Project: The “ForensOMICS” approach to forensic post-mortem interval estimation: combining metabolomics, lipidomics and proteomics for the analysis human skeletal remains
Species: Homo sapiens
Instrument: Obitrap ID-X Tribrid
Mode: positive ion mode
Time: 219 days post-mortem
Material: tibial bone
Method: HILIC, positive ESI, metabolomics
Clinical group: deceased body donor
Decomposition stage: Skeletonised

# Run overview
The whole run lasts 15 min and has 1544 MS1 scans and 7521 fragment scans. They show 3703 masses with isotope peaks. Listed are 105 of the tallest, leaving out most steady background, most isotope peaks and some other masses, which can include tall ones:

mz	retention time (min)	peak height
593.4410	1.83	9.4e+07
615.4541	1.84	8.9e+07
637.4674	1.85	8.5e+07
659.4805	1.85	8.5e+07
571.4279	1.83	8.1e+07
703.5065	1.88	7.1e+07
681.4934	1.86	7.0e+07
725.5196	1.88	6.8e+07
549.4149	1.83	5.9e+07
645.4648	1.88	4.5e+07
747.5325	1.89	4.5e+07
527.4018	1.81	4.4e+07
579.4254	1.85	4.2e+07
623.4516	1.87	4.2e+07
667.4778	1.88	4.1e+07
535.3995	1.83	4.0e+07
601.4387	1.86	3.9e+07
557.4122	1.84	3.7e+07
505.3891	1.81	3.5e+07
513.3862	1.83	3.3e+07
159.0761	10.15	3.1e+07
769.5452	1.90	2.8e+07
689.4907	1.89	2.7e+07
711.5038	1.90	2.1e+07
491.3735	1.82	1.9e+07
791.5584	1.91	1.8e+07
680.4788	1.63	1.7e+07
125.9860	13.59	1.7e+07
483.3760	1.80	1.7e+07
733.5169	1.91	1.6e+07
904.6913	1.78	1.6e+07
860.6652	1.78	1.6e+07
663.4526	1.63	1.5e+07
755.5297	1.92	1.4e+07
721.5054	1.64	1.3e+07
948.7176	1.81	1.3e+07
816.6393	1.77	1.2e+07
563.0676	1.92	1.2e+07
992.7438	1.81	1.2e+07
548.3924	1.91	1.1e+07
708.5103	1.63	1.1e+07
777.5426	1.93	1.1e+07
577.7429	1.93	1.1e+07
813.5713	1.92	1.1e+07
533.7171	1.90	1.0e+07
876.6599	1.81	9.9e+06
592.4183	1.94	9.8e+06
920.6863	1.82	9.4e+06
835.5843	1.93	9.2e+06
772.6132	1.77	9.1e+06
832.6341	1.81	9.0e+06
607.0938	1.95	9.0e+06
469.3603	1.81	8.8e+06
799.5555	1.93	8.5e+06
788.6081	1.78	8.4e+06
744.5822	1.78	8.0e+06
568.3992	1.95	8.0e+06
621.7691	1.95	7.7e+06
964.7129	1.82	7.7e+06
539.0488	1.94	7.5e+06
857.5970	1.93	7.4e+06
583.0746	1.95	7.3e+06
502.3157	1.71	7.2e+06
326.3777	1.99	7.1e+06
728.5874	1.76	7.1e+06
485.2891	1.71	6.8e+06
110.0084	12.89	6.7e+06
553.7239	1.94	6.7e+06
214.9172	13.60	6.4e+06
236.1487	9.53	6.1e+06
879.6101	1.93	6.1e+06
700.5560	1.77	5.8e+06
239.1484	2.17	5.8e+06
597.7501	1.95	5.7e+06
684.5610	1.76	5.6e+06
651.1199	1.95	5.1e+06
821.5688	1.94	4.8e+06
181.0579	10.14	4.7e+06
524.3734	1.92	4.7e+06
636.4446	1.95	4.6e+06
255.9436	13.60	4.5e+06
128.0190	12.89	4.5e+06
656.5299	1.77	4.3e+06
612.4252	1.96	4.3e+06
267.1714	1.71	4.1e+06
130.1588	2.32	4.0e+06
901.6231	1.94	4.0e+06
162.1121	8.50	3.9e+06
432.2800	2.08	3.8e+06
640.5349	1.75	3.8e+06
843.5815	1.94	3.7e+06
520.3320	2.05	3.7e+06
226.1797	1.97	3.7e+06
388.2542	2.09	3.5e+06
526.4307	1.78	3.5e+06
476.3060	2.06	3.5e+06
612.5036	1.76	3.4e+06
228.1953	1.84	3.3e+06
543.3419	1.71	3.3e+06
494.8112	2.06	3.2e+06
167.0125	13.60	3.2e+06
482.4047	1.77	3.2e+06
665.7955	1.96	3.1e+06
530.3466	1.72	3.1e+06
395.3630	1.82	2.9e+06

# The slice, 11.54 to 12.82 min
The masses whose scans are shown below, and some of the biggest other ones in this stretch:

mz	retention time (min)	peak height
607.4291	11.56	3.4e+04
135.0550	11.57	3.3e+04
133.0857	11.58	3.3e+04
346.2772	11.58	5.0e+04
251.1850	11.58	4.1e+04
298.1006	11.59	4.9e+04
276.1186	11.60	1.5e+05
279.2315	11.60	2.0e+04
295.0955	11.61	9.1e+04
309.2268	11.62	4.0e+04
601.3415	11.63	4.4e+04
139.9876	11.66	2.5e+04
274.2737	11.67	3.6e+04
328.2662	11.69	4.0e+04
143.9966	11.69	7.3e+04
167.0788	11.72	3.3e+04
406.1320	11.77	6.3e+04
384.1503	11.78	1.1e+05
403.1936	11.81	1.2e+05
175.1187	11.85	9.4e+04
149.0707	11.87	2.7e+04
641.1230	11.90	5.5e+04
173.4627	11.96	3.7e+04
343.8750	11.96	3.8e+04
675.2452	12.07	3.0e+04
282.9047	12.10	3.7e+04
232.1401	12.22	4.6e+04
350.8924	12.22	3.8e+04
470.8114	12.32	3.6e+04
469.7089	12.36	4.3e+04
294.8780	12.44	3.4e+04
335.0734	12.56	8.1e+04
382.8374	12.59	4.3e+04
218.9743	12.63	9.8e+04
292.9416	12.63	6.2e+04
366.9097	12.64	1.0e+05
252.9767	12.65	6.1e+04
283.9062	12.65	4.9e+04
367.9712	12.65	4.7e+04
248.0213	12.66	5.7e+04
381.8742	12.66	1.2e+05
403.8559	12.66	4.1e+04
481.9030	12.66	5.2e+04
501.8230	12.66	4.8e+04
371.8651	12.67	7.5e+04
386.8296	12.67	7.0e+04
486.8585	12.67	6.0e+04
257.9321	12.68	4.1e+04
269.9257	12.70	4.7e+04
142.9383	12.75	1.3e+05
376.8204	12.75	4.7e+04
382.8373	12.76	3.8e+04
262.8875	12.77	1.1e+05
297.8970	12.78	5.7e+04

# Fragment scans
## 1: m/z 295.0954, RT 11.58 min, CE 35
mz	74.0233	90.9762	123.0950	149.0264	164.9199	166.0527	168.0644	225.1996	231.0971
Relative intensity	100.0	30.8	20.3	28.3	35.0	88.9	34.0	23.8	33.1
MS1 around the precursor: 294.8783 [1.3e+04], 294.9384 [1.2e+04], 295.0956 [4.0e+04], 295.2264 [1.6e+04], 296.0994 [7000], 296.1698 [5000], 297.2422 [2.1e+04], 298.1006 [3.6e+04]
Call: Neutral losses: C5H7NO3 to 166.0527. No confident formula. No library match. The spectrum may be mixed.

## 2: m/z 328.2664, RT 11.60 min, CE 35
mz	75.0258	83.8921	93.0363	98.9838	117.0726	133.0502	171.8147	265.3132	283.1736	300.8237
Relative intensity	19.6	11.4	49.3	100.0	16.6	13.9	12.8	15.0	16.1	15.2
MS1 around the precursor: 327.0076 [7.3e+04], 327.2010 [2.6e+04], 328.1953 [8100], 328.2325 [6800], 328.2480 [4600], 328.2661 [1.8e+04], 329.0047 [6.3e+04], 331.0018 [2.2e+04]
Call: Tentative composition C19H38NOS+. Another ion of the same compound would help confirm this. Some main peaks are unassigned, so the spectrum may be mixed. The spectrum may be mixed.

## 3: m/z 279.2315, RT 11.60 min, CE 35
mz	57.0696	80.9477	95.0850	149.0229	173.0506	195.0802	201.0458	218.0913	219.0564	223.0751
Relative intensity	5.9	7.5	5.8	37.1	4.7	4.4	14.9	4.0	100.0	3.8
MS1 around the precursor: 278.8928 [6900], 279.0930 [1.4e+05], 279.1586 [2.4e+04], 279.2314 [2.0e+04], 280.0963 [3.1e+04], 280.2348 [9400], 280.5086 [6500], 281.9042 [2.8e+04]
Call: No confident formula. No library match. The spectrum may be mixed.

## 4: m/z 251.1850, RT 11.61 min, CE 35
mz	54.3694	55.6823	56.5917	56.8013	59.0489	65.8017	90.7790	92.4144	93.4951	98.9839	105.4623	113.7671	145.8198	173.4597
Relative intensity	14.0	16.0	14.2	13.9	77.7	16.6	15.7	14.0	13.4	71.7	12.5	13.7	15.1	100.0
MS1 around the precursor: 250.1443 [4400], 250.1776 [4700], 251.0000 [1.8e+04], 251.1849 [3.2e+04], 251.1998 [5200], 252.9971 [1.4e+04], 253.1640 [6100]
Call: Tentative composition C12H27O5+. Some main peaks are unassigned, so the spectrum may be mixed.

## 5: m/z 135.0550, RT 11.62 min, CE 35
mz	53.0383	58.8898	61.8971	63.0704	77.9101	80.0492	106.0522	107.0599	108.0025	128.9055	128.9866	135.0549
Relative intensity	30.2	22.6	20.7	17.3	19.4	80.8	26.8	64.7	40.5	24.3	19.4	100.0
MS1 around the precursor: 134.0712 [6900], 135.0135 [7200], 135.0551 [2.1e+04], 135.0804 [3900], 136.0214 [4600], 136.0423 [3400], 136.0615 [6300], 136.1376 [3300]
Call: Ion formula C7H7N2O+; adduct and structure open. A better scan would help confirm this. Confidence 0.98.
Annotated peaks:
53.0383 C4H5+ (loss of C3H2N2O)
80.0492 C5H6N+ (loss of C2HNO)
106.0522 C6H6N2+•
107.0599 C6H7N2+ (loss of CO)
135.0549 precursor

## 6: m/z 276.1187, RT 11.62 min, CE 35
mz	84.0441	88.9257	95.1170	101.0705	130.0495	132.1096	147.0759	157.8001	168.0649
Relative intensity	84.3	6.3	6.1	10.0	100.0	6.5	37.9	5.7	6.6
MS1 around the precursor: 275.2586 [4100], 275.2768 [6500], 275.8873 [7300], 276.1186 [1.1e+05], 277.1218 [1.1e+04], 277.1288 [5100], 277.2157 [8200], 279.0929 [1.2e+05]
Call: Ion formula C10H18N3O6+; adduct and structure open. Confidence 1.00. Class: Carboxylic acids and derivatives.
Annotated peaks:
84.0441 C4H6NO+
101.0705 C4H9N2O+
130.0495 C5H8NO3+
147.0759 C5H11N2O3+
168.0649 C8H10NO3+

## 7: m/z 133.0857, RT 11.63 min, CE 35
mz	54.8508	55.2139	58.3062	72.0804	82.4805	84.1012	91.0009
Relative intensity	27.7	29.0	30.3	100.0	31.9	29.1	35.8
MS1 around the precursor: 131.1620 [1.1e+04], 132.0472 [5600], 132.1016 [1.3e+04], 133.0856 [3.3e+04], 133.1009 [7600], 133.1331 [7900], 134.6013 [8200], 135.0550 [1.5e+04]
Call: Ion formula C6H13O3+; adduct and structure open. Some main peaks are unassigned, so the spectrum may be mixed.

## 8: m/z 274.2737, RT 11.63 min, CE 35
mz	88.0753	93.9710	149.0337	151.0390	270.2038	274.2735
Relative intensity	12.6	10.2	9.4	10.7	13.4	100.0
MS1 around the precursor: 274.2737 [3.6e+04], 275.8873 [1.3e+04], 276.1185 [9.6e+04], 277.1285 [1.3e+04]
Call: Tentative composition C16H36NO2+.

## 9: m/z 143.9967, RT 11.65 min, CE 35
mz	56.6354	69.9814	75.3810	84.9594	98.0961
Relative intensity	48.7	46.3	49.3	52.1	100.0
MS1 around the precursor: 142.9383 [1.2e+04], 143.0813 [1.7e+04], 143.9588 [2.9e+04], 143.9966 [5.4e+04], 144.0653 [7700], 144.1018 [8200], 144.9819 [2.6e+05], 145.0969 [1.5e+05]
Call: Likely inorganic or metal-containing ion. A better scan would help confirm this. Confidence 0.78.

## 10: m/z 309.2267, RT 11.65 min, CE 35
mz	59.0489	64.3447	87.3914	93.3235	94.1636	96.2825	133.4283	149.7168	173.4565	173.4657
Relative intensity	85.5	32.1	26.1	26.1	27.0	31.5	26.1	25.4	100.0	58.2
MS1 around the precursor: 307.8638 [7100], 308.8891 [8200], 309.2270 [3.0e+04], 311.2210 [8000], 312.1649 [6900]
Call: Ion formula C15H33O6+; adduct and structure open. A better scan would help confirm this. Some main peaks are unassigned, so the spectrum may be mixed.

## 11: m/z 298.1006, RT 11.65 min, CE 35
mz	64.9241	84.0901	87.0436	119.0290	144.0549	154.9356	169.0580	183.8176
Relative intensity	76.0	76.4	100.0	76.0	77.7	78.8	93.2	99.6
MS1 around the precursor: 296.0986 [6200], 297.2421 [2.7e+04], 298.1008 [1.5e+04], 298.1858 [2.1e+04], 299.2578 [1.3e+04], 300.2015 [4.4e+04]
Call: Ion formula C10H17N3NaO6+; adduct and structure open. Another ion of the same compound would help confirm this. Some main peaks are unassigned, so the spectrum may be mixed. The spectrum may be mixed.

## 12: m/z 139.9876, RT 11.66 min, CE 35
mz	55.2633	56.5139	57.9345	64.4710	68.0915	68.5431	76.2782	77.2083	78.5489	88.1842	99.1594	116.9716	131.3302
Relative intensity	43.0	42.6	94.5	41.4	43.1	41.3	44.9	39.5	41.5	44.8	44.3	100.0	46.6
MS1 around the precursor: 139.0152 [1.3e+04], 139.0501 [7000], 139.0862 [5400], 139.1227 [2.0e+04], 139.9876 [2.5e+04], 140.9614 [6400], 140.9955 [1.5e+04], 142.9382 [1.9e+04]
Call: Likely inorganic or metal-containing ion. A better scan would help confirm this. Confidence 0.78.

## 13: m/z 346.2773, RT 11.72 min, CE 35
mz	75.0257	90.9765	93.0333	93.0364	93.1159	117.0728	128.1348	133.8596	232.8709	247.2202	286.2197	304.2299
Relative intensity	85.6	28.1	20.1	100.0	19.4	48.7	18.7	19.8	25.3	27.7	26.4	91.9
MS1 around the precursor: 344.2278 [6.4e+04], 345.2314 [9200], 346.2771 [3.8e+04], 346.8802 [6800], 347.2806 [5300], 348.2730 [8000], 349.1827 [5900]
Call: Tentative composition C19H40NO2S+. A better scan would help confirm this. Confidence 0.78.
Annotated peaks:
75.0257 C3H7S+
93.0333 C6H5O+
93.0364 C3H9OS+
117.0728 C6H13S+
286.2197 C16H32NOS+ (loss of C3H8O)
304.2299 C16H34NO2S+ (loss of C3H6)

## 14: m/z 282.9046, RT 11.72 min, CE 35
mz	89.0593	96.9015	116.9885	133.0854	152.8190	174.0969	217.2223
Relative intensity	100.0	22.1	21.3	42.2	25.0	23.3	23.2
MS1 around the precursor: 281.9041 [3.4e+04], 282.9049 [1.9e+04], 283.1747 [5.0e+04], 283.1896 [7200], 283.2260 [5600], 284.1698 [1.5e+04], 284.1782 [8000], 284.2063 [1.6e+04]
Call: No confident formula. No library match. The spectrum may be mixed.

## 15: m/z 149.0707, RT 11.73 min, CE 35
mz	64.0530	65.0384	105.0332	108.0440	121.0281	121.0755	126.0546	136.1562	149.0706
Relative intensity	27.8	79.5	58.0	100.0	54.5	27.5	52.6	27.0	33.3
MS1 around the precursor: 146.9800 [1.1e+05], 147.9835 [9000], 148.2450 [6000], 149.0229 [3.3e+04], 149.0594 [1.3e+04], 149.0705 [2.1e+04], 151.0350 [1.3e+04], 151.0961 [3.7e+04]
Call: Tentative composition C8H9N2O+. Confidence 0.84. The spectrum may be mixed.
Annotated peaks:
65.0384 C5H5+ (loss of C3H4N2O)
105.0332 C7H5O+ (loss of CH4N2)
108.0440 C6H6NO+ (loss of C2H3N)
121.0755 C7H9N2+ (loss of CO)
149.0706 precursor

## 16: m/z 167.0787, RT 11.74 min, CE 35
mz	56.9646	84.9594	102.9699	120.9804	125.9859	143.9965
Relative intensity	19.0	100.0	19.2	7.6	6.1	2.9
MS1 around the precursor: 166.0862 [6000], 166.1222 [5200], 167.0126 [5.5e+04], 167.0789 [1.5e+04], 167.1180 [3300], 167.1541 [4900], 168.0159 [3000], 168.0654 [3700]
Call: Likely inorganic or metal-containing ion. Confidence 0.80. The spectrum may be mixed.

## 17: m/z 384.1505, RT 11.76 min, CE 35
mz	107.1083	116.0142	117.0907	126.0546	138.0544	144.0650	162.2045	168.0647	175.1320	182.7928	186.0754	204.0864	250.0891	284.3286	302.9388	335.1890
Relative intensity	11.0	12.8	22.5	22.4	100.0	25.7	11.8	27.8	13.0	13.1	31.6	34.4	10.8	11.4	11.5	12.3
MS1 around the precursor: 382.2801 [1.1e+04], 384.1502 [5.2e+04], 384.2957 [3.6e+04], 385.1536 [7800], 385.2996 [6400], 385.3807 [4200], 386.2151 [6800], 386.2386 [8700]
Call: [M+H]+ of C14H25NO11: Gal.beta.1-4GlcNAc, CC(=O)NC1C(O)OC(CO)C(OC2OC(CO)C(O)C(O)C2O)C1O, or an isomer much like it. Confidence 0.94. Class: Organooxygen compounds.
Ranked candidates for C14H25NO11 [M+H]+:
Gal.beta.1-4GlcNAc, CC(=O)NC1C(O)OC(CO)C(OC2OC(CO)C(O)C(O)C2O)C1O (0.26)
Glycan Lacto-N-biose, CC(=O)NC1C(O)OC(CO)C(O)C1OC1OC(CO)C(O)C(O)C1O (0.14)
beta-Galp-(1->6)-GlcNAcp, CC(=O)NC1C(O)OC(COC2OC(CO)C(O)C(O)C2O)C(O)C1O (0.07)
beta-GalpNAc-(1->2)-Galp, CC(=O)NC1C(OC2C(O)OC(CO)C(O)C2O)OC(CO)C(O)C1O (0.03)
not listed (0.50)
Annotated peaks:
117.0907 C6H13O2+
126.0546 C6H8NO2+
138.0544 C7H8NO2+
144.0650 C6H10NO3+
168.0647 C8H10NO3+
175.1320 C9H19O3+
186.0754 C8H12NO4+
204.0864 C8H14NO5+

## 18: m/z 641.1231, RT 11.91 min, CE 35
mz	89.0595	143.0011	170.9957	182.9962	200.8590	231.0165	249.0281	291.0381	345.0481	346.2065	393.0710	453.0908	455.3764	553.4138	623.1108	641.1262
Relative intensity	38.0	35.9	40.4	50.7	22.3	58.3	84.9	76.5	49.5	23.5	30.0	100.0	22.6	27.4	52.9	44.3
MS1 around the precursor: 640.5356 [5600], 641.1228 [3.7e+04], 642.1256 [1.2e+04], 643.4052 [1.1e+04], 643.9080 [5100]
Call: Neutral losses: H2O to 623.1108. No confident formula. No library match.

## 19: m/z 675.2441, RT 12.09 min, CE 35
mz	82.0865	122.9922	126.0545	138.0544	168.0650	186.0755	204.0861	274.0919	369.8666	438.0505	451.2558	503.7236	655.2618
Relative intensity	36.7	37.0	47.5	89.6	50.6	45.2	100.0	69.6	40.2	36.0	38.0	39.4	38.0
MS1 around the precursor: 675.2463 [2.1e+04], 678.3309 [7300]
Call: Likely formula C25H42N2O19 ([M+H]+, ion C25H43N2O19+). Confidence 0.94. Class: Organooxygen compounds.
Ranked candidates for C25H42N2O19 [M+H]+:
Adgggg, CC(=O)NC1C(O)CC(OC2C(O)C(CO)OC(OC3C(O)C(CO)OC(O)C3NC(C)=O)C2O)(C(=O)O)OC1C(O)C(O)CO (0.21)
CC(=O)NC1C(OC2C(CO)OC(O)C(O)C2O)OC(COC2(C(=O)O)CC(O)C(NC(C)=O)C(C(O)C(O)CO)O2)C(O)C1O (0.07)
CC(=O)NC1C(O)OC(COC2(C(=O)O)CC(O)C(NC(C)=O)C(C(O)C(O)CO)O2)C(OC2OC(CO)C(O)C(O)C2O)C1O (0.05)
3'-SLN, CC(=O)NC1C(O)OC(CO)C(OC2OC(CO)C(O)C(OC3(C(=O)O)CC(O)C(NC(C)=O)C(C(O)C(O)CO)O3)C2O)C1O (0.05)
6'-SLN, CC(=O)NC1C(O)OC(CO)C(OC2OC(COC3(C(=O)O)CC(O)C(NC(C)=O)C(C(O)C(O)CO)O3)C(O)C(O)C2O)C1O (0.03)
not listed (0.59)
Annotated peaks:
126.0545 C6H8NO2+
138.0544 C7H8NO2+
168.0650 C8H10NO3+
186.0755 C8H12NO4+
204.0861 C8H14NO5+
274.0919 C11H16NO7+

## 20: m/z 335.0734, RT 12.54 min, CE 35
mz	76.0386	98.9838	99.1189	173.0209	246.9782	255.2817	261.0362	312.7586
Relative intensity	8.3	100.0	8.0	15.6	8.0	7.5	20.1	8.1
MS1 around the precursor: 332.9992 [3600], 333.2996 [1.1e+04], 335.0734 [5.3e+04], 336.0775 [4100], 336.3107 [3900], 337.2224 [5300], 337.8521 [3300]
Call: Likely formula C9H19O11P ([M+H]+, ion C9H20O11P+). Confidence 0.75.
Ranked candidates for C9H19O11P [M+H]+:
O=P(O)(O)OCC(CO)OC1OC(CO)C(O)C(O)C1O (0.16)
Glycerylphosphoinositol, O=P(O)(OCC(O)CO)OC1C(O)C(O)C(O)C(O)C1O (0.07)
not listed (0.77)
Annotated peaks:
98.9838 H4O4P+
173.0209 C3H10O6P+
261.0362 C6H14O9P+ (loss of C3H6O2)

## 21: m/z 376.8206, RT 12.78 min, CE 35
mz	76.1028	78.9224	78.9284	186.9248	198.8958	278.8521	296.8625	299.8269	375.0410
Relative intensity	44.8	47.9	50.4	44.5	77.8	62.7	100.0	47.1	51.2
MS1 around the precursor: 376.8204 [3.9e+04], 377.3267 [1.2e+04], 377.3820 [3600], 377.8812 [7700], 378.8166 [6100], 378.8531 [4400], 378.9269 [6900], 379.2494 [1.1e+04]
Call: Likely inorganic or metal-containing ion. Confidence 0.65.

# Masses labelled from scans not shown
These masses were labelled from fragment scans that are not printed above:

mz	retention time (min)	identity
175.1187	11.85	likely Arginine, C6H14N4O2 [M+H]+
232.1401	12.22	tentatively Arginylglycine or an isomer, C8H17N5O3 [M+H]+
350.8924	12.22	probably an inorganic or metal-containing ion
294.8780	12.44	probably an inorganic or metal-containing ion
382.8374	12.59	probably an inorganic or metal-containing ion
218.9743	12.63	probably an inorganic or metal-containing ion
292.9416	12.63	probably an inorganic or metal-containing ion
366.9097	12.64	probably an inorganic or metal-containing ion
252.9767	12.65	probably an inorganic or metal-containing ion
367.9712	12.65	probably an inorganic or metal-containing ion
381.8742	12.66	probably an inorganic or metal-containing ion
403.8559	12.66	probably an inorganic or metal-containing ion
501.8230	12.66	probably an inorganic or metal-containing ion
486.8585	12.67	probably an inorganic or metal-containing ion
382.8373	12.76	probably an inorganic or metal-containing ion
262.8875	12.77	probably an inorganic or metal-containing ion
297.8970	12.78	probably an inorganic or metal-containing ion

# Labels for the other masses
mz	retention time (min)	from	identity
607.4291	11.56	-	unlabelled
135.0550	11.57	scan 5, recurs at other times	probably C7H7N2O+ (perhaps background, or a peak's tail)
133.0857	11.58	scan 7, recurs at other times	probably C6H13O3+ (the spectrum may be mixed) (perhaps background, or a peak's tail)
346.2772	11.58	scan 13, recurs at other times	tentatively C19H40NO2S+ (perhaps background, or a peak's tail)
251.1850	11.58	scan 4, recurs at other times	tentatively C12H27O5+ (the spectrum may be mixed) (perhaps background, or a peak's tail)
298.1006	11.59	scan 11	probably C10H17N3NaO6+ (the spectrum may be mixed)
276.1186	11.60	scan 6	C10H18N3O6+
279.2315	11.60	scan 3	unlabelled
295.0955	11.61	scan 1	unlabelled
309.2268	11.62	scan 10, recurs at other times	probably C15H33O6+ (the spectrum may be mixed) (perhaps background, or a peak's tail)
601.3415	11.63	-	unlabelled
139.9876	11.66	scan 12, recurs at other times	probably an inorganic or metal-containing ion (perhaps background, or a peak's tail)
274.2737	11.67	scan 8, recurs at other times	tentatively C16H36NO2+ (perhaps background, or a peak's tail)
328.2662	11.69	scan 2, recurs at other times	tentatively C19H38NOS+ (the spectrum may be mixed) (perhaps background, or a peak's tail)
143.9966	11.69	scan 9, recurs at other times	probably an inorganic or metal-containing ion (perhaps background, or a peak's tail)
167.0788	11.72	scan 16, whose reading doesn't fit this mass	unlabelled
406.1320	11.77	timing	probably [M+Na]+ of the molecule that gives 384.1503 (Gal.beta.1-4GlcNAc or an isomer)
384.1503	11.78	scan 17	Gal.beta.1-4GlcNAc or an isomer, C14H25NO11 [M+H]+
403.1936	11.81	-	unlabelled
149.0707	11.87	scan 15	tentatively C8H9N2O+ (the spectrum may be mixed)
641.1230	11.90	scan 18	unlabelled
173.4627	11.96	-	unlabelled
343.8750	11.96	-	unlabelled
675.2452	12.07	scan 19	probably C25H42N2O19 [M+H]+
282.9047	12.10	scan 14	unlabelled
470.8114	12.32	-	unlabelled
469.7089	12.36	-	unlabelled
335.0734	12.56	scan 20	probably C9H19O11P [M+H]+
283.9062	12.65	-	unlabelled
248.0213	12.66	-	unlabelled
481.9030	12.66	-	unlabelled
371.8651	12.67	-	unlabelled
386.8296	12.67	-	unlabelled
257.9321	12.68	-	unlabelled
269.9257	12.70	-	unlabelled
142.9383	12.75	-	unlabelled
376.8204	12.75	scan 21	probably an inorganic or metal-containing ion

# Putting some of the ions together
- At 11.78 min, 2 masses probably come from one molecule, Gal.beta.1-4GlcNAc or an isomer (C14H25NO11): 384.1503 [M+H]+ and 406.1320 [M+Na]+.